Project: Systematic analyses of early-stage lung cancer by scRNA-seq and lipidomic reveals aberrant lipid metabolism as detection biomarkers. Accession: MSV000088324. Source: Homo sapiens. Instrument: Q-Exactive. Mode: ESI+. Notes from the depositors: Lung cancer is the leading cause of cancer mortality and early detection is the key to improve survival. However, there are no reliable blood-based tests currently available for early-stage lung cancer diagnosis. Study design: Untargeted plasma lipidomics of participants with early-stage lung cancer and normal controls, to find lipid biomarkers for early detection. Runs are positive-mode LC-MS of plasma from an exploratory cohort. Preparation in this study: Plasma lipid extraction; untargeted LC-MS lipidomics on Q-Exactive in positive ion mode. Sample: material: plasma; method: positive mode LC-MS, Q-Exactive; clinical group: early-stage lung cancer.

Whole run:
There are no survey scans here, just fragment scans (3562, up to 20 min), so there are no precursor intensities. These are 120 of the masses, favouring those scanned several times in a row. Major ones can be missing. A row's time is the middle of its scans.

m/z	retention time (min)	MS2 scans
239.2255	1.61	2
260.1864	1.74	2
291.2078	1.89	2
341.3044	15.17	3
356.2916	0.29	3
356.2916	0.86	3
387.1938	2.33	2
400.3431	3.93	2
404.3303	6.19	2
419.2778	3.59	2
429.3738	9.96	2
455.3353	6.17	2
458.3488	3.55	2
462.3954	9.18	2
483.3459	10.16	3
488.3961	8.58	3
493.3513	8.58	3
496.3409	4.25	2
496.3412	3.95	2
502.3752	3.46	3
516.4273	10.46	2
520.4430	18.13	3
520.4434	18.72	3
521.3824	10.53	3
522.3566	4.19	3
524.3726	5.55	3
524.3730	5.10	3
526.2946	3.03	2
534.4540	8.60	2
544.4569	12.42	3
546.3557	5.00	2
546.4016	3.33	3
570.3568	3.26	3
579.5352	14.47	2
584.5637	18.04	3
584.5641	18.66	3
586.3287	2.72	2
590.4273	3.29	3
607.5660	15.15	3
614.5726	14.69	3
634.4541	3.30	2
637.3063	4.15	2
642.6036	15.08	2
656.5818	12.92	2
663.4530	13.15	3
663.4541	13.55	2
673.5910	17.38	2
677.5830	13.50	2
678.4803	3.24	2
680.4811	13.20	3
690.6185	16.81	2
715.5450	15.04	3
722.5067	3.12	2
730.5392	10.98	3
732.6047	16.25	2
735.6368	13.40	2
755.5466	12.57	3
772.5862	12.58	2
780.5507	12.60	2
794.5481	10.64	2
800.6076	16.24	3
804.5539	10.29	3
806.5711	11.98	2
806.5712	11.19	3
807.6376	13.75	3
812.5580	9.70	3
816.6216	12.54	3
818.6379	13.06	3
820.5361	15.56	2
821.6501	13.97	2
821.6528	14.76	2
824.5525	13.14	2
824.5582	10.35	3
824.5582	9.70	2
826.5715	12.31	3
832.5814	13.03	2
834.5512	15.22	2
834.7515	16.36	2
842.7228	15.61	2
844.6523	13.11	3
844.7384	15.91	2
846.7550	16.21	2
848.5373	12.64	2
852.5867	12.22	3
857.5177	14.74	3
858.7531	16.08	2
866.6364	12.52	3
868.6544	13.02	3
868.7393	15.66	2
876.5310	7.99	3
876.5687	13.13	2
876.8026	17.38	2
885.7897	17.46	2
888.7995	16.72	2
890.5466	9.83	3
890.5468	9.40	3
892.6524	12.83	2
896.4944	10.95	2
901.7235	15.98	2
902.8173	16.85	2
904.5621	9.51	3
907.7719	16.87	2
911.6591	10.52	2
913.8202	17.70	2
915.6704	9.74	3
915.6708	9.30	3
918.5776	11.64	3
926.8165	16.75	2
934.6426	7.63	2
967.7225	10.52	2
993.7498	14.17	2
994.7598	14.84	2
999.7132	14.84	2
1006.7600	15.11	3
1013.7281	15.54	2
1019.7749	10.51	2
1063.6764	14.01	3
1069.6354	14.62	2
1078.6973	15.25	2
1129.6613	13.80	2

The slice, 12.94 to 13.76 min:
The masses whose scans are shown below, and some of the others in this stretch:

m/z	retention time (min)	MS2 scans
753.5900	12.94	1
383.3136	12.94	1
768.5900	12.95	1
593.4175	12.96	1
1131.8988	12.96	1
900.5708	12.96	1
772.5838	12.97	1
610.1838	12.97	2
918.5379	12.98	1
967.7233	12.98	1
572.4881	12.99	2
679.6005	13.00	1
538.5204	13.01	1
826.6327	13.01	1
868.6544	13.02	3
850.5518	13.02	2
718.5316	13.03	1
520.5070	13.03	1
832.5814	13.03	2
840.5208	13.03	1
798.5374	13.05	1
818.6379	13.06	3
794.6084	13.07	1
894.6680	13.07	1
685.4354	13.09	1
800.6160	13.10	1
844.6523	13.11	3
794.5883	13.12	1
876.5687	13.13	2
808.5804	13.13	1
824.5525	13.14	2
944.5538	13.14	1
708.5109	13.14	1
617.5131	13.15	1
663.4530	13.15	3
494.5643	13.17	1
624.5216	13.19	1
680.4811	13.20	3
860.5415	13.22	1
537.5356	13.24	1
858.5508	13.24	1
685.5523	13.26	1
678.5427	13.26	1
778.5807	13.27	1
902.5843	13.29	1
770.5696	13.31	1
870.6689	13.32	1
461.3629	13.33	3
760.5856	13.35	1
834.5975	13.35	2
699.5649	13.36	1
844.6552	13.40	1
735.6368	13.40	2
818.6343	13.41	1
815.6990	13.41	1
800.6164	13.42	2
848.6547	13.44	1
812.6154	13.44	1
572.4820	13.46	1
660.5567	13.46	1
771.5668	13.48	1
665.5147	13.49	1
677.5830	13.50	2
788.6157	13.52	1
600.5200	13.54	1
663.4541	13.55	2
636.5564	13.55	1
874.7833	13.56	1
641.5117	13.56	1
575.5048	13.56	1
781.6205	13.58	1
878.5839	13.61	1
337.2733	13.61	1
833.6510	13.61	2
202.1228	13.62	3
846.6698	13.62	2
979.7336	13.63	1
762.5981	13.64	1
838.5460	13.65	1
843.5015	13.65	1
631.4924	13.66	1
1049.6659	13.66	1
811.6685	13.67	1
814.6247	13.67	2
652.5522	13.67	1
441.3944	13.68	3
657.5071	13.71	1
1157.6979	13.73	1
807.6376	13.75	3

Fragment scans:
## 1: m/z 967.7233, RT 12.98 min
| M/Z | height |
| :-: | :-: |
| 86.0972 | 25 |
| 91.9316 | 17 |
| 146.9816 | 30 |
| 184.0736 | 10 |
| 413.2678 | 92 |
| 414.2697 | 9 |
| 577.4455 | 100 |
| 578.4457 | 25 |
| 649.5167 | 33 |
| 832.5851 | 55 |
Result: Fragments with one fitting formula: 86.0972 C5H12N+. No formula scored well. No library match.

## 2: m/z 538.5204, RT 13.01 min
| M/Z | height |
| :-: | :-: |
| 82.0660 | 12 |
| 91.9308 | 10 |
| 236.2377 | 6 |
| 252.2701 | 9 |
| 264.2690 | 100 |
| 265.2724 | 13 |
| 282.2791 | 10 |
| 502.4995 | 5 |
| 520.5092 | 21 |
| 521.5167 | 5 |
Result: Lipid: Cer 18:1;O2/16:0 (C34H67NO3, [M+H]+).
Fragment ions:
  m/z 82.0660 C5H8N+
  m/z 236.2377 C16H30N+
  m/z 252.2701 C17H34N+
  m/z 264.2690 C18H34N+
  m/z 282.2791 C18H36NO+
  m/z 502.4995 C34H64NO+ loss of 2 H2O
  m/z 520.5092 C34H66NO2+ loss of H2O

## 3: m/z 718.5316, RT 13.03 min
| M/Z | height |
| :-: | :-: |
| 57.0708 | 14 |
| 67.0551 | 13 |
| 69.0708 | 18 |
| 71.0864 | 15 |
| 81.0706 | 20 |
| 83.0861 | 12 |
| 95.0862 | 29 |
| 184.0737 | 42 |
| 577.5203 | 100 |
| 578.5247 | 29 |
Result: Fragments with one fitting formula: 95.0862 C7H11+, 83.0861 C6H11+, 81.0706 C6H9+, 71.0864 C5H11+, 69.0708 C5H9+, 67.0551 C5H7+, 57.0708 C4H9+. No formula scored well. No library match.

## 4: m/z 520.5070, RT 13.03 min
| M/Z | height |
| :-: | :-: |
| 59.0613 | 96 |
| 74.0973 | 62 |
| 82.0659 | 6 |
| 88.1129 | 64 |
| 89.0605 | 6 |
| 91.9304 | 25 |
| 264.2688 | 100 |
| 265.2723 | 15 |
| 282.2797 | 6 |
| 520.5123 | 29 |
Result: Comes out with scan 2, and the two masses fit one molecule, C34H67NO3, as [M+H]+ there and [M+H-H2O]+ here. The ion is then C34H66NO2+.
Fragment ions:
  m/z 74.0973 C4H12N+
  m/z 82.0659 C5H8N+
  m/z 88.1129 C5H14N+
  m/z 264.2688 C18H34N+
  m/z 282.2797 C18H36NO+
  m/z 520.5123 precursor

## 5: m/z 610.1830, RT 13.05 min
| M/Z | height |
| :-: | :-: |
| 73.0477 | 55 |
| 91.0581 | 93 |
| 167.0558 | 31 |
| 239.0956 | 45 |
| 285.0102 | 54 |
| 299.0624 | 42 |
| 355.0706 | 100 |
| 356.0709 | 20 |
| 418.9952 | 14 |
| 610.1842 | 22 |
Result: Likely siloxane background ion. (p = 0.95)

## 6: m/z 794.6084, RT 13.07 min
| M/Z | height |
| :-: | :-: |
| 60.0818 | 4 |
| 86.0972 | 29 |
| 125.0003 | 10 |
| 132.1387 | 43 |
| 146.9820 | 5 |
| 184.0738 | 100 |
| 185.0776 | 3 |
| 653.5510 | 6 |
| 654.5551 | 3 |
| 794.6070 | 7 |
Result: Likely formula C46H84NO7P ([M+H]+, ion C46H85NO7P+). (p = 0.94).
Fragment ions:
  m/z 86.0972 C5H12N+
  m/z 125.0003 C2H6O4P+
  m/z 132.1387 C7H18NO+
  m/z 184.0738 C5H15NO4P+
  m/z 794.6070 precursor

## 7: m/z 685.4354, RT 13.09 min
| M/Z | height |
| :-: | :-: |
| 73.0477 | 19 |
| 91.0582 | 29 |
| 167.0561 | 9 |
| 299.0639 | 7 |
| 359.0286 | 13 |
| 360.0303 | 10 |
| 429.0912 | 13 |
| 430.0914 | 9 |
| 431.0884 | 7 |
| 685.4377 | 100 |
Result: Likely siloxane background ion. (p = 0.95)

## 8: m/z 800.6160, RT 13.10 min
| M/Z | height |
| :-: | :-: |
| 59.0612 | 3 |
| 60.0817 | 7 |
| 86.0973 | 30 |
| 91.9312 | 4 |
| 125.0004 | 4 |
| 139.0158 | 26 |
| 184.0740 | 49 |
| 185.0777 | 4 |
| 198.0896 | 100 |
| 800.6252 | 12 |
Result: [M]+ of C45H87NO8P; a weak lead is CCCCCCCCC=CCCCCCCCC(=O)OCC(COP(=O)(OC)OCC[N+](C)(C)C)OC(=O)CCCCCCCC=CCCCCCCCC or something close to it. (p = 0.59).
Fragment ions:
  m/z 60.0817 C3H10N+
  m/z 86.0973 C5H12N+
  m/z 125.0004 C2H6O4P+
  m/z 139.0158 C3H8O4P+
  m/z 184.0740 C5H15NO4P+
  m/z 198.0896 C6H17NO4P+
  m/z 800.6252 precursor

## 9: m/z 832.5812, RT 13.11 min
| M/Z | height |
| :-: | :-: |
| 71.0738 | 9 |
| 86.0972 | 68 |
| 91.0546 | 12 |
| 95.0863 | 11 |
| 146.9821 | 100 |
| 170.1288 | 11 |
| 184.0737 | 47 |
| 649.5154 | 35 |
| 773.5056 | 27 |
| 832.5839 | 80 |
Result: Likely formula C46H84NO8P ([M+Na]+, ion C46H84NNaO8P+). (p = 0.84). Likely class: Glycerophospholipids.
Fragment ions:
  m/z 86.0972 C5H12N+
  m/z 91.0546 C7H7+
  m/z 95.0863 C7H11+
  m/z 146.9821 C2H5NaO4P+
  m/z 832.5839 precursor

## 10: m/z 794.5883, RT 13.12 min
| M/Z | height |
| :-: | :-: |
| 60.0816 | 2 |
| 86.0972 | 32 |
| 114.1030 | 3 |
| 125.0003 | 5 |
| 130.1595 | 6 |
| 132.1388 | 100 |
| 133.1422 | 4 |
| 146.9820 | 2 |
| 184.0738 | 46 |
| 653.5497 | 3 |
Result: Fragments with one fitting formula: 132.1388 C7H18NO+, 130.1595 C8H20N+, 86.0972 C5H12N+. No formula scored well. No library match.

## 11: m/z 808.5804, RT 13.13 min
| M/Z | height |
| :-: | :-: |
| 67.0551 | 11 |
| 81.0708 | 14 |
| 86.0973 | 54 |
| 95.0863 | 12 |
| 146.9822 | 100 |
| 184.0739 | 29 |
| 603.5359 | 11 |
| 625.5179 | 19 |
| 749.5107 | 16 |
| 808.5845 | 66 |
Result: Best ion formula, uncertain: C44H84NNaO8P+. (p = 0.77). Likely class: Glycerophospholipids.
Fragment ions:
  m/z 67.0551 C5H7+
  m/z 81.0708 C6H9+
  m/z 86.0973 C5H12N+
  m/z 95.0863 C7H11+
  m/z 146.9822 C2H5NaO4P+
  m/z 749.5107 C41H75NaO8P+ loss of C3H9N
  m/z 808.5845 precursor

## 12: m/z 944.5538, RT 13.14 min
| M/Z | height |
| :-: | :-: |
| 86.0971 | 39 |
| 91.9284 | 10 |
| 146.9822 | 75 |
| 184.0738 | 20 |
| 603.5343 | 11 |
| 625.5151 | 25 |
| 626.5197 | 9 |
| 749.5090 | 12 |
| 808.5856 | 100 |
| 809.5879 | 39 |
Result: Fragments with one fitting formula: 86.0971 C5H12N+. No formula scored well. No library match.

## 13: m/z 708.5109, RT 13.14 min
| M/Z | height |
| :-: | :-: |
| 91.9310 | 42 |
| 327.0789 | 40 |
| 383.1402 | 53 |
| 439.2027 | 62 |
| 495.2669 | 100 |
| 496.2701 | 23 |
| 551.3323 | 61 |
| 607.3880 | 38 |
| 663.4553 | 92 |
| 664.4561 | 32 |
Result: Precursor loses C2H7N to 663.4553. No formula scored well. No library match.

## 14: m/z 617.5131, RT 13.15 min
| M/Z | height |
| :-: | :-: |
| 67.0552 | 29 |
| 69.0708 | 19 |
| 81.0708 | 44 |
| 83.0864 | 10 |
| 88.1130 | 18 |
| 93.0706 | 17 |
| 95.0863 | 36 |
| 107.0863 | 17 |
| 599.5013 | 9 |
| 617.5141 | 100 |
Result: Best ion formula, uncertain: C39H69O5+. (p = 0.70).
Fragment ions:
  m/z 67.0552 C5H7+
  m/z 69.0708 C5H9+
  m/z 81.0708 C6H9+
  m/z 83.0864 C6H11+
  m/z 93.0706 C7H9+
  m/z 95.0863 C7H11+
  m/z 107.0863 C8H11+
  m/z 617.5141 precursor

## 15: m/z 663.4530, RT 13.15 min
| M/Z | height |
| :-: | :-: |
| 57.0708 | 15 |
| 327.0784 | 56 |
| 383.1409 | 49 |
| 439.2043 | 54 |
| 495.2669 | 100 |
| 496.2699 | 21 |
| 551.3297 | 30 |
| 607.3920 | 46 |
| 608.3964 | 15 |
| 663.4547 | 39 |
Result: Putatively Tris(2,4-di-tert-butylphenyl)phosphate (C42H63O4P, [M+H]+): CC(C)(C)c1ccc(OP(=O)(Oc2ccc(C(C)(C)C)cc2C(C)(C)C)Oc2ccc(C(C)(C)C)cc2C(C)(C)C)c(C(C)(C)C)c1. Compound class: Organic acids and derivatives / Organic phosphoric acids and derivatives.
Fragment ions:
  m/z 327.0784 C18H16O4P+
  m/z 383.1409 C22H24O4P+
  m/z 439.2043 C26H32O4P+
  m/z 495.2669 C30H40O4P+ loss of C12H24
  m/z 551.3297 C34H48O4P+ loss of C8H16
  m/z 607.3920 C38H56O4P+ loss of C4H8
  m/z 663.4547 precursor

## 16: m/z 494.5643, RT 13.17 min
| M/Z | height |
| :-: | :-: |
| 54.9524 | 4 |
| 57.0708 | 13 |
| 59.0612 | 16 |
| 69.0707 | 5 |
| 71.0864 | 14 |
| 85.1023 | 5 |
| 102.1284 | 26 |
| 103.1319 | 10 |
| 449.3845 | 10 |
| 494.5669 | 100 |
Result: Fragments with one fitting formula: 102.1284 C6H16N+, 85.1023 C6H13+, 71.0864 C5H11+, 69.0707 C5H9+, 59.0612 C2H7N2+, 57.0708 C4H9+. No formula scored well. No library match.

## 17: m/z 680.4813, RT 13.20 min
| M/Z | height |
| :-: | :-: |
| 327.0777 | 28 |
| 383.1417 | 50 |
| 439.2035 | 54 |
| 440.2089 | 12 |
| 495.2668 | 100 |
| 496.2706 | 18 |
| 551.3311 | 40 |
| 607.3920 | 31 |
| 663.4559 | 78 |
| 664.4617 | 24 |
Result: Appears at about the same time as scan 15, and together they fit one molecule, C42H63O4P, as [M+H]+ there and [M+NH4]+ here. [M+NH4]+ of C42H63O4P, probably Tris(2,4-di-tert-butylphenyl)phosphate, CC(C)(C)c1ccc(OP(=O)(Oc2ccc(C(C)(C)C)cc2C(C)(C)C)Oc2ccc(C(C)(C)C)cc2C(C)(C)C)c(C(C)(C)C)c1. (p = 0.85). Likely class: Organic phosphoric acids and derivatives.
Candidates for C42H63O4P [M+NH4]+, with the chance of each:
  Tris(2,4-di-tert-butylphenyl)phosphate, CC(C)(C)c1ccc(OP(=O)(Oc2ccc(C(C)(C)C)cc2C(C)(C)C)Oc2ccc(C(C)(C)C)cc2C(C)(C)C)c(C(C)(C)C)c1 (0.85)
  other (0.15)
Fragment ions:
  m/z 327.0777 C18H16O4P+
  m/z 383.1417 C22H24O4P+
  m/z 439.2035 C26H32O4P+
  m/z 495.2668 C30H40O4P+ loss of C12H27N
  m/z 551.3311 C34H48O4P+ loss of C8H19N
  m/z 607.3920 C38H56O4P+ loss of C4H11N
  m/z 663.4559 C42H64O4P+ loss of NH3

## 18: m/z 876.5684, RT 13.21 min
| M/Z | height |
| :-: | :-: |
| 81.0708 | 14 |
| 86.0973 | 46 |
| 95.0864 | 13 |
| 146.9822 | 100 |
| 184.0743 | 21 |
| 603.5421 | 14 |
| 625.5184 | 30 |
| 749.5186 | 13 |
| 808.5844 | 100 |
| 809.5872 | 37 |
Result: Fragments with one fitting formula: 95.0864 C7H11+, 86.0973 C5H12N+, 81.0708 C6H9+. No formula scored well. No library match.

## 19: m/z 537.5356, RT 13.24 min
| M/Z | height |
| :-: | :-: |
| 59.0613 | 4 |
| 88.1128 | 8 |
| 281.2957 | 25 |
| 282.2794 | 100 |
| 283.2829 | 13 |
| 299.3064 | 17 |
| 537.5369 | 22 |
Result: [M+H]+ of C34H68N2O2; a weak lead is N-[2-(hexadecanoylamino)ethyl]hexadecanamide, CCCCCCCCCCCCCCCC(=O)NCCNC(=O)CCCCCCCCCCCCCCC or something close to it. (p = 0.68).
Fragment ions:
  m/z 59.0613 C2H7N2+
  m/z 88.1128 C5H14N+
  m/z 281.2957 C18H37N2+
  m/z 282.2794 C18H36NO+
  m/z 299.3064 C18H39N2O+
  m/z 537.5369 precursor

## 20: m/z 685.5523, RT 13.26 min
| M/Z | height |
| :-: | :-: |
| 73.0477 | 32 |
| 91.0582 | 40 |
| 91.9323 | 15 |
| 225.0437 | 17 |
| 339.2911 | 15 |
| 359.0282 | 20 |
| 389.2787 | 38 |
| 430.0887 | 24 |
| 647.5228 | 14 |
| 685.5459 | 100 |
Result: No formula scored well. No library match.

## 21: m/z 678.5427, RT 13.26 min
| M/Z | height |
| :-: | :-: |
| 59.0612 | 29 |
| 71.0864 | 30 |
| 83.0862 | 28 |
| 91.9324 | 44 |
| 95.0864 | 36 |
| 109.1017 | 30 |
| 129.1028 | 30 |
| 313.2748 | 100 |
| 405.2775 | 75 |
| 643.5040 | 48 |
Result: Fragments with one fitting formula: 109.1017 C8H13+, 95.0864 C7H11+, 83.0862 C6H11+, 71.0864 C5H11+, 59.0612 C2H7N2+. No formula scored well. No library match.

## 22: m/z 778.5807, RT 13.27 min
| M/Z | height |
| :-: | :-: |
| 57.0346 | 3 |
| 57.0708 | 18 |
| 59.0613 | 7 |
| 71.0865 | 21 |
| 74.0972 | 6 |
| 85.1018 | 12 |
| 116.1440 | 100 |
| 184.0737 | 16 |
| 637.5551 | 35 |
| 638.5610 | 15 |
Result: Best ion formula, uncertain: C45H81NO7P+. (p = 0.57).
Fragment ions:
  m/z 57.0708 C4H9+
  m/z 71.0865 C5H11+
  m/z 74.0972 C4H12N+
  m/z 85.1018 C6H13+
  m/z 116.1440 C7H18N+
  m/z 184.0737 C5H15NO4P+

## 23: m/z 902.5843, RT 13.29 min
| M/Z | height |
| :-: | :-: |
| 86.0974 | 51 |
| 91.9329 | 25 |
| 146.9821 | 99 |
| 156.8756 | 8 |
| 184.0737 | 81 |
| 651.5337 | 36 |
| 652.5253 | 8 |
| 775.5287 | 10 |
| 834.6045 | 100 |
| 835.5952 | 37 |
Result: Best ion formula, uncertain: C49H86NNaO10P+. This ion alone may not settle the call. (p = 0.74).
Fragment ions:
  m/z 86.0974 C5H12N+
  m/z 146.9821 C2H5NaO4P+

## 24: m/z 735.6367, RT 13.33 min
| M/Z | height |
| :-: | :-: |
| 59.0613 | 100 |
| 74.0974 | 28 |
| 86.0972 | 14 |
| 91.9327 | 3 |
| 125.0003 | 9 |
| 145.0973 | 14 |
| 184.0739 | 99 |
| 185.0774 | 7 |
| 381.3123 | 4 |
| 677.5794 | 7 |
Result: Fragments with one fitting formula: 145.0973 C6H13N2O2+, 86.0972 C5H12N+, 74.0974 C4H12N+, 59.0613 C2H7N2+. No formula scored well. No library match.

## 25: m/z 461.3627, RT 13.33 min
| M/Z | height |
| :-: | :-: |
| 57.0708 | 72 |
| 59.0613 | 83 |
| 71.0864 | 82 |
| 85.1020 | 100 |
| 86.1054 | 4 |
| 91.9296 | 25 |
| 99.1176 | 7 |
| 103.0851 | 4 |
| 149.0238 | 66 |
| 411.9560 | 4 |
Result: [M+H]+ of C29H48O4; a weak lead is CC(C)CCCCCCCCOC(=O)c1ccccc1C(=O)OCCCCCCCC(C)C or something close to it. (p = 0.51). Likely class: Benzene and substituted derivatives.
Candidates for C29H48O4 [M+H]+, with the chance of each:
  CC(C)CCCCCCCCOC(=O)c1ccccc1C(=O)OCCCCCCCC(C)C (0.10)
  1-O-decyl 2-O-undecyl benzene-1,2-dicarboxylate, CCCCCCCCCCCOC(=O)c1ccccc1C(=O)OCCCCCCCCCC (0.08)
  CC(C)CCCCCCCCCCOC(=O)c1ccccc1C(=O)OCCCCCC(C)C (0.05)
  1-O-decyl 2-O-(9-methyldecyl) benzene-1,2-dicarboxylate, CCCCCCCCCCOC(=O)c1ccccc1C(=O)OCCCCCCCCC(C)C (0.04)
  2-O-(8-methylnonyl) 1-O-undecyl benzene-1,2-dicarboxylate, CCCCCCCCCCCOC(=O)c1ccccc1C(=O)OCCCCCCCC(C)C (0.03)
  other (0.70)
Fragment ions:
  m/z 57.0708 C4H9+
  m/z 71.0864 C5H11+
  m/z 85.1020 C6H13+
  m/z 99.1176 C7H15+
  m/z 149.0238 C8H5O3+

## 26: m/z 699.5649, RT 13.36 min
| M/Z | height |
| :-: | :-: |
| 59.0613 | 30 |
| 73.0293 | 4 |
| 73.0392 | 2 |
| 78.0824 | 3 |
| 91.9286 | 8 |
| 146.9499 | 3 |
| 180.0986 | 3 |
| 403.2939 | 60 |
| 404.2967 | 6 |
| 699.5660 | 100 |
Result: [M+Na]+ of C41H76N2O5; a weak lead is CCCCCCCC=CC(CCCCCCC(=O)NC(CCCN)C(=O)O)OC(=O)CCCCCCCC=CCCCCCCCCC or something close to it. (p = 0.51). Likely class: Fatty Acyls.
Candidates for C41H76N2O5 [M+Na]+, with the chance of each:
  CCCCCCCC=CC(CCCCCCC(=O)NC(CCCN)C(=O)O)OC(=O)CCCCCCCC=CCCCCCCCCC (0.33)
  other (0.67)
Fragment ions:
  m/z 59.0613 C2H7N2+
  m/z 73.0293 C3H5O2+
  m/z 73.0392 C2H5N2O+
  m/z 403.2939 C22H40N2NaO3+
  m/z 699.5660 precursor

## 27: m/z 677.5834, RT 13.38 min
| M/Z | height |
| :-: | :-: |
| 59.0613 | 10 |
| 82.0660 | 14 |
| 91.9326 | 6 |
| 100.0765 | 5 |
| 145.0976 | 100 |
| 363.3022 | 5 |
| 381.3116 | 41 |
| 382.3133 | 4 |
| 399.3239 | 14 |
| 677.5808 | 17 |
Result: Best ion formula, uncertain: C41H77N2O5+. This ion alone may not settle the call. (p = 0.81).
Fragment ions:
  m/z 59.0613 C2H7N2+
  m/z 82.0660 C5H8N+
  m/z 100.0765 C5H10NO+
  m/z 145.0976 C6H13N2O2+
  m/z 363.3022 C22H39N2O2+
  m/z 381.3116 C22H41N2O3+
  m/z 399.3239 C22H43N2O4+
  m/z 677.5808 precursor

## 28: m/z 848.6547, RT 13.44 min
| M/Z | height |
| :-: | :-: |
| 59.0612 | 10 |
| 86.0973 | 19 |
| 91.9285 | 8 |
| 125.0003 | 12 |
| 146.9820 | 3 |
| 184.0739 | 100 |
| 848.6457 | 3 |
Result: Likely formula C50H90NO7P ([M+H]+, ion C50H91NO7P+). (p = 0.85).
Fragment ions:
  m/z 86.0973 C5H12N+
  m/z 125.0003 C2H6O4P+
  m/z 184.0739 C5H15NO4P+

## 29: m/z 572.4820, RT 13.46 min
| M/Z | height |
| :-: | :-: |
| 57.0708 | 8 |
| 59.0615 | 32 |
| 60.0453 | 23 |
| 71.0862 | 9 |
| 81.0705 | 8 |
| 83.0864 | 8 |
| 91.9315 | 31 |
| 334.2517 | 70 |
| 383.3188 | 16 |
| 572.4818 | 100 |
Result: Best ion formula, uncertain: C35H67KNO2+. This ion alone may not settle the call. (p = 0.53).
Fragment ions:
  m/z 57.0708 C4H9+
  m/z 60.0453 C2H6NO+
  m/z 71.0862 C5H11+
  m/z 81.0705 C6H9+
  m/z 83.0864 C6H11+
  m/z 334.2517 C19H37KNO+
  m/z 572.4818 precursor

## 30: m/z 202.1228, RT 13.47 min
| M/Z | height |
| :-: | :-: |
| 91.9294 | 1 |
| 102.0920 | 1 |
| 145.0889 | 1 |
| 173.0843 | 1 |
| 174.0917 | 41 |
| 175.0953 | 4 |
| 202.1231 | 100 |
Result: Tentatively 6-ethoxy-2,4-dimethylquinoline, CCOc1ccc2nc(C)cc(C)c2c1 (C13H15NO, [M+H]+). (p = 0.66).
Candidates for C13H15NO [M+H]+, with the chance of each:
  6-ethoxy-2,4-dimethylquinoline, CCOc1ccc2nc(C)cc(C)c2c1 (0.66)
  other (0.34)
Fragment ions:
  m/z 174.0917 C11H12NO+ loss of C2H4
  m/z 202.1231 precursor

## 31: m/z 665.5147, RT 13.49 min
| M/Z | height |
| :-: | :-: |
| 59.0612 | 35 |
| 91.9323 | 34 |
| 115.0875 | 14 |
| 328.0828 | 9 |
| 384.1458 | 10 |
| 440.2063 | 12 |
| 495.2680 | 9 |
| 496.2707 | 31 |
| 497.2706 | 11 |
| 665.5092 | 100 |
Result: Fragments with one fitting formula: 115.0875 C5H11N2O+, 59.0612 C2H7N2+. No formula scored well. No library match.

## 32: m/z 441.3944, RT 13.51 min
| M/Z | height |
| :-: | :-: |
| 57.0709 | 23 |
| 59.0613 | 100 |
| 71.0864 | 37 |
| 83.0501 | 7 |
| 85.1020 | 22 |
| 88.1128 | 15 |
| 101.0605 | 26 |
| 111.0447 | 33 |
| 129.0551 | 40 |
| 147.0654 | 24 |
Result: Likely formula C27H52O4 ([M+H]+, ion C27H53O4+). (p = 0.90). Likely class: Fatty Acyls.
Candidates for C27H52O4 [M+H]+, with the chance of each:
  CCCCCCCCCCCCCOC(=O)CCCCC(=O)OCCCCCCCC (in silico) (0.14)
  other (0.86)
Fragment ions:
  m/z 57.0709 C4H9+
  m/z 71.0864 C5H11+
  m/z 83.0501 C5H7O+
  m/z 85.1020 C6H13+
  m/z 101.0605 C5H9O2+
  m/z 111.0447 C6H7O2+
  m/z 129.0551 C6H9O3+
  m/z 147.0654 C6H11O4+

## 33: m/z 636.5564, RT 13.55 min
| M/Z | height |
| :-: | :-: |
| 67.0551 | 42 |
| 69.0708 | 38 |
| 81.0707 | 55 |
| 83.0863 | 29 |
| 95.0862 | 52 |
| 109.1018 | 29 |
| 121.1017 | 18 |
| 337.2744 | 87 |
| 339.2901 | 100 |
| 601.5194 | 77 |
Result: diacylglycerol; DG 18:1_18:2; C39H70O5; [M+NH4]+.
Fragment ions:
  m/z 67.0551 C5H7+
  m/z 69.0708 C5H9+
  m/z 81.0707 C6H9+
  m/z 83.0863 C6H11+
  m/z 95.0862 C7H11+
  m/z 109.1018 C8H13+
  m/z 121.1017 C9H13+
  m/z 337.2744 C21H37O3+
  m/z 339.2901 C21H39O3+
  m/z 601.5194 C39H69O4+ loss of H2O + NH3

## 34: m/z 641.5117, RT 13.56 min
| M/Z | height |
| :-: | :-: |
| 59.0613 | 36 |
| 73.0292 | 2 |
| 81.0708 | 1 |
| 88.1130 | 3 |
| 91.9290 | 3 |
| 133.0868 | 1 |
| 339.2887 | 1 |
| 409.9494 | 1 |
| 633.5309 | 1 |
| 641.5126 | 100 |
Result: Comes out with scan 33, and together they fit one molecule, C39H70O5, as [M+NH4]+ there and [M+Na]+ here. That would make the ion C39H70NaO5+.

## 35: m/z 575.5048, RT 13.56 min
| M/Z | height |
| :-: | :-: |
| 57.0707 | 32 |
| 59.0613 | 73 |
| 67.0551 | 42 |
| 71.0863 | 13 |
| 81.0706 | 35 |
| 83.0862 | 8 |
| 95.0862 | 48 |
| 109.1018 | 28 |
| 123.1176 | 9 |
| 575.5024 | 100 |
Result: Best ion formula, uncertain: C37H67O4+. The call may need more than this one scan. (p = 0.56).
Fragment ions:
  m/z 57.0707 C4H9+
  m/z 67.0551 C5H7+
  m/z 71.0863 C5H11+
  m/z 81.0706 C6H9+
  m/z 83.0862 C6H11+
  m/z 95.0862 C7H11+
  m/z 109.1018 C8H13+
  m/z 123.1176 C9H15+
  m/z 575.5024 precursor

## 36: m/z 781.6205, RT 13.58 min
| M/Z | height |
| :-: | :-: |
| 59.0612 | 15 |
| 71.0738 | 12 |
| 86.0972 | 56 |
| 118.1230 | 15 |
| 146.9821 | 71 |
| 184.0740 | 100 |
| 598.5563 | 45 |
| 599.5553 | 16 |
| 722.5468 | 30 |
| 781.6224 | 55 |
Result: Best ion formula, uncertain: C43H87N2NaO6P+. (p = 0.75).
Fragment ions:
  m/z 59.0612 C2H7N2+
  m/z 86.0972 C5H12N+
  m/z 118.1230 C6H16NO+
  m/z 146.9821 C2H5NaO4P+
  m/z 722.5468 C40H78NNaO6P+ loss of C3H9N
  m/z 781.6224 precursor

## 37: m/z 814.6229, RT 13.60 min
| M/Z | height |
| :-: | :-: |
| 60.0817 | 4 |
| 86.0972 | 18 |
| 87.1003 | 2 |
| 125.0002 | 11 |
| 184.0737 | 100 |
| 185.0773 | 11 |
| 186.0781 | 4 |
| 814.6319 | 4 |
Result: A weak lead: PC 38:3, C46H86NO8P, [M+H]+. The selected precursor is its M+2 isotope peak. (p = 0.59)

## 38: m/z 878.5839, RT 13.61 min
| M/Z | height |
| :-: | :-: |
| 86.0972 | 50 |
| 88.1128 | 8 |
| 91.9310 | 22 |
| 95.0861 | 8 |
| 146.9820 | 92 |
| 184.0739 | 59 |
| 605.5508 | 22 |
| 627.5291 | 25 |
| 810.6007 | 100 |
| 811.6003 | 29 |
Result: Fragments with one fitting formula: 95.0861 C7H11+, 88.1128 C5H14N+, 86.0972 C5H12N+. No formula scored well. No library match.

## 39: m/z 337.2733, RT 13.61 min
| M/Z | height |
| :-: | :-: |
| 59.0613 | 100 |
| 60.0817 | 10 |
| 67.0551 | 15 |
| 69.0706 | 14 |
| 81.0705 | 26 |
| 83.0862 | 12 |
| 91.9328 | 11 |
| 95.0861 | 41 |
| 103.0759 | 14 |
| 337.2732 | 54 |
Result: Ion formula C21H37O3+; adduct and structure open. (p = 0.92).
Fragment ions:
  m/z 67.0551 C5H7+
  m/z 69.0706 C5H9+
  m/z 81.0705 C6H9+
  m/z 83.0862 C6H11+
  m/z 95.0861 C7H11+
  m/z 103.0759 C5H11O2+
  m/z 337.2732 precursor

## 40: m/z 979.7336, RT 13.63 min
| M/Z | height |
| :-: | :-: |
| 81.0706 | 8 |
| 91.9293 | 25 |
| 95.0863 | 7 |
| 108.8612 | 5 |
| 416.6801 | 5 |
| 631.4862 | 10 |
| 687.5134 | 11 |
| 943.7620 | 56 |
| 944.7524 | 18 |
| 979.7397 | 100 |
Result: Precursor loses HCl to 943.7620. Fragments with one fitting formula: 95.0863 C7H11+, 81.0706 C6H9+. No formula scored well. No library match.

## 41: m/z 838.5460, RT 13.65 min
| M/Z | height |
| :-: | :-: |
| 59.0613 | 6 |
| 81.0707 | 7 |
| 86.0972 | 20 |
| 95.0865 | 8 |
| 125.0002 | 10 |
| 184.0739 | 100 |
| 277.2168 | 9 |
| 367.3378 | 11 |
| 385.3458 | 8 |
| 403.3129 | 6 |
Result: Fragments with one fitting formula: 95.0865 C7H11+, 86.0972 C5H12N+, 81.0707 C6H9+, 59.0613 C2H7N2+. No formula scored well. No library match.

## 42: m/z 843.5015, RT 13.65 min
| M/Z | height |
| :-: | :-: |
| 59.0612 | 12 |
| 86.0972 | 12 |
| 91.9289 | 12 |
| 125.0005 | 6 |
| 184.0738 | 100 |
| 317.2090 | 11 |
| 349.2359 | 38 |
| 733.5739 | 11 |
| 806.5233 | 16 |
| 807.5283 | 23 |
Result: Precursor loses HCl to 807.5283. Fragments with one fitting formula: 86.0972 C5H12N+, 59.0612 C2H7N2+. No formula scored well. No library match.

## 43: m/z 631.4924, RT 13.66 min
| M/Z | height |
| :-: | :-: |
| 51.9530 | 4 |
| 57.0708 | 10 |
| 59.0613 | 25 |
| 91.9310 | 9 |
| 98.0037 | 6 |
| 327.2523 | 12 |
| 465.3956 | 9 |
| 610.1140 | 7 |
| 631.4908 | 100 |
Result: Ion formula C37H68NaO6+; adduct and structure open. A better scan would help confirm this.

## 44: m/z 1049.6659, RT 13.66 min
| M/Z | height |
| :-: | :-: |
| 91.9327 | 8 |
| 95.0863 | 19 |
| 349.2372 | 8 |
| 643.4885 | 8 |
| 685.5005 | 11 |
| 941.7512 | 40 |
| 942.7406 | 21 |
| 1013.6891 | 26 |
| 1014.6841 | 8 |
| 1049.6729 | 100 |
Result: Precursor loses HCl to 1013.6891. Fragments with one fitting formula: 95.0863 C7H11+. No formula scored well. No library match.

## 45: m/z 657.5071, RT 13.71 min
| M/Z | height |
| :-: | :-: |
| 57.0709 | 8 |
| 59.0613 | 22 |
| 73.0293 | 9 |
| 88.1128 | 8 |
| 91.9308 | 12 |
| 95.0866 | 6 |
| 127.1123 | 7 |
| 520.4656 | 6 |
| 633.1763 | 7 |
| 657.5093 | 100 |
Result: Ion formula C39H70NaO6+; adduct and structure open. This ion alone may not settle the call.

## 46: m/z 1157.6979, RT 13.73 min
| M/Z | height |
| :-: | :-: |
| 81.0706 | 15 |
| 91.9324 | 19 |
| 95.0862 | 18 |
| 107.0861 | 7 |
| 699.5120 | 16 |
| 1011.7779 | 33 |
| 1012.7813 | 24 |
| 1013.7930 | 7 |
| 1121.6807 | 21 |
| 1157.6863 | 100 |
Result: Precursor loses 2 H2O to 1121.6807. Fragments with one fitting formula: 107.0861 C8H11+, 95.0862 C7H11+, 81.0706 C6H9+. No formula scored well. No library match.

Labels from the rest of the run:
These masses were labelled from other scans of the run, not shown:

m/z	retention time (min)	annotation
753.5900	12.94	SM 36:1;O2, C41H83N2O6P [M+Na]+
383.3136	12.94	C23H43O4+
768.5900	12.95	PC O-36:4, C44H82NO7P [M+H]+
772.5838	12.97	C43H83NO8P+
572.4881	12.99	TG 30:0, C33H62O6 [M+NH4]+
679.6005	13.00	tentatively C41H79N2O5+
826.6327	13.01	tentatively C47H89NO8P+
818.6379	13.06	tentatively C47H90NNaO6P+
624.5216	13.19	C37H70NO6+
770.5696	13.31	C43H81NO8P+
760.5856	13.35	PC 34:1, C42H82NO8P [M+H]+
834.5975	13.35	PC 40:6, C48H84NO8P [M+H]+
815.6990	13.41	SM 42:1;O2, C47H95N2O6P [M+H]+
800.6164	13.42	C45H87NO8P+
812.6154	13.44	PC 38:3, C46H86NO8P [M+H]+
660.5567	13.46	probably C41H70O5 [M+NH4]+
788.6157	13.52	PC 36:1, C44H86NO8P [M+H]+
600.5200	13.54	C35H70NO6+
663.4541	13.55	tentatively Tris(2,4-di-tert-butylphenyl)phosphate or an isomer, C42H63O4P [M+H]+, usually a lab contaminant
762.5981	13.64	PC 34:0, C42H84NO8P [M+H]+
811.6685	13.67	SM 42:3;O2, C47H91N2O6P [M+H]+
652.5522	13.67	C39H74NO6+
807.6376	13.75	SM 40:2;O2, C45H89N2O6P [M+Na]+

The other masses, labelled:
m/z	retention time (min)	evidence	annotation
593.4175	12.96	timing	probably [M+K]+ of the molecule that gives 572.4881 (TG 30:0)
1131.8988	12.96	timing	probably [2M+Na]+ of the molecule that gives 572.4881 (TG 30:0)
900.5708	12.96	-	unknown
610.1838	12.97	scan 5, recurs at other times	probably a siloxane background ion (perhaps background, or a peak's tail)
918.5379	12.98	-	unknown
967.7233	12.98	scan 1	unknown
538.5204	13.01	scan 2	Cer 18:1;O2/16:0, C34H67NO3 [M+H]+
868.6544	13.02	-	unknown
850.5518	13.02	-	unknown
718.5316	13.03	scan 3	unknown
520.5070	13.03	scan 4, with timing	probably [M+H-H2O]+ of the molecule that gives 538.5204 (Cer 18:1;O2/16:0)
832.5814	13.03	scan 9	probably C46H84NO8P [M+Na]+
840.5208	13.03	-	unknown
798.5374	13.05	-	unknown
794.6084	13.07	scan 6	probably C46H84NO7P [M+H]+
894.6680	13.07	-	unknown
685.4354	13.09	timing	probably [M+Na]+ of the molecule that gives 663.4530 (putatively Tris(2,4-di-tert-butylphenyl)phosphate), usually a lab contaminant
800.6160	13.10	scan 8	tentatively CCCCCCCCC=CCCCCCCCC(=O)OCC(COP(=O)(OC)OCC[N+](C)(C)C)OC(=O)CCCCCCCC=CCCCCCCCC or an isomer, C45H87NO8P [M]+
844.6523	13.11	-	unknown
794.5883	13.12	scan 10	unknown
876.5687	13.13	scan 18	unknown
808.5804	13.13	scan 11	tentatively C44H84NNaO8P+
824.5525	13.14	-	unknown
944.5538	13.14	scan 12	unknown
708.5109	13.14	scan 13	unknown
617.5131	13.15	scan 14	tentatively C39H69O5+
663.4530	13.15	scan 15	putatively Tris(2,4-di-tert-butylphenyl)phosphate, C42H63O4P [M+H]+, usually a lab contaminant
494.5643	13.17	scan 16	unknown
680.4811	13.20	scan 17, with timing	probably [M+NH4]+ of the molecule that gives 663.4530 (putatively Tris(2,4-di-tert-butylphenyl)phosphate), usually a lab contaminant
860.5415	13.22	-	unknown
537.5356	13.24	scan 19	tentatively N-[2-(hexadecanoylamino)ethyl]hexadecanamide or an isomer, C34H68N2O2 [M+H]+, usually a lab contaminant
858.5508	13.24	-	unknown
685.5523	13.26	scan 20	unknown
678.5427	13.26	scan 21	unknown
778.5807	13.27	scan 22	tentatively C45H81NO7P+
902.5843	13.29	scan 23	tentatively C49H86NNaO10P+
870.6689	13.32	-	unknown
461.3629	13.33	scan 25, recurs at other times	tentatively CC(C)CCCCCCCCOC(=O)c1ccccc1C(=O)OCCCCCCCC(C)C or an isomer, C29H48O4 [M+H]+, usually a lab contaminant (perhaps background, or a peak's tail)
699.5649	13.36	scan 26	tentatively CCCCCCCC=CC(CCCCCCC(=O)NC(CCCN)C(=O)O)OC(=O)CCCCCCCC=CCCCCCCCCC or an isomer, C41H76N2O5 [M+Na]+
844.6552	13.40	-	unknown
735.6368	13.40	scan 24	unknown
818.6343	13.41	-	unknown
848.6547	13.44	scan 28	probably C50H90NO7P [M+H]+
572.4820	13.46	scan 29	tentatively C35H67KNO2+
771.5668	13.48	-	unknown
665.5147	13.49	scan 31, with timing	probably [M+Na]+ of the molecule that gives 660.5567 (C41H70O5)
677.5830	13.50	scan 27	tentatively C41H77N2O5+
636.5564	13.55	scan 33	DG 18:1_18:2, C39H70O5 [M+NH4]+
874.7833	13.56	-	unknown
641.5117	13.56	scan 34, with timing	probably [M+Na]+ of the molecule that gives 636.5564 (DG 18:1_18:2)
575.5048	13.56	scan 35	tentatively C37H67O4+
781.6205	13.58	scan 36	tentatively C43H87N2NaO6P+
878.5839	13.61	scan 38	unknown
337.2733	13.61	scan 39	C21H37O3+
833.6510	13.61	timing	probably [M+Na]+ of the molecule that gives 811.6685 (SM 42:3;O2)
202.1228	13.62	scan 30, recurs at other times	tentatively 6-ethoxy-2,4-dimethylquinoline, C13H15NO [M+H]+ (perhaps background, or a peak's tail)
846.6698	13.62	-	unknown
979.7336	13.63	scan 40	unknown
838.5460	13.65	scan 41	unknown
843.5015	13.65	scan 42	unknown
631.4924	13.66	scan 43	probably C37H68NaO6+
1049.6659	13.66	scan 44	unknown
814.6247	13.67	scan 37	perhaps an isotope peak of C46H87NO8P+
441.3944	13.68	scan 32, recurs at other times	probably C27H52O4 [M+H]+ (perhaps background, or a peak's tail)
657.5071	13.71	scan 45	probably C39H70NaO6+
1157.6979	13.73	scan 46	unknown

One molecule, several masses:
- At 12.99 min, 3 masses probably come from one molecule, TG 30:0 (C33H62O6): 572.4881 [M+NH4]+, 593.4175 [M+K]+ and 1131.8988 [2M+Na]+.
- At 13.01 min, 2 masses probably come from one molecule, Cer 18:1;O2/16:0 (C34H67NO3): 538.5204 [M+H]+ and 520.5070 [M+H-H2O]+.
- At 13.15 min, 3 masses probably come from one molecule, putatively Tris(2,4-di-tert-butylphenyl)phosphate (C42H63O4P), usually a lab contaminant: 663.4530 [M+H]+, 685.4354 [M+Na]+ and 680.4811 [M+NH4]+.
- At 13.46 min, 2 masses probably come from one molecule, C41H70O5: 660.5567 [M+NH4]+ and 665.5147 [M+Na]+.
- At 13.55 min, 2 masses probably come from one molecule, DG 18:1_18:2 (C39H70O5): 636.5564 [M+NH4]+ and 641.5117 [M+Na]+.
- At 13.67 min, 2 masses probably come from one molecule, SM 42:3;O2 (C47H91N2O6P): 811.6685 [M+H]+ and 833.6510 [M+Na]+.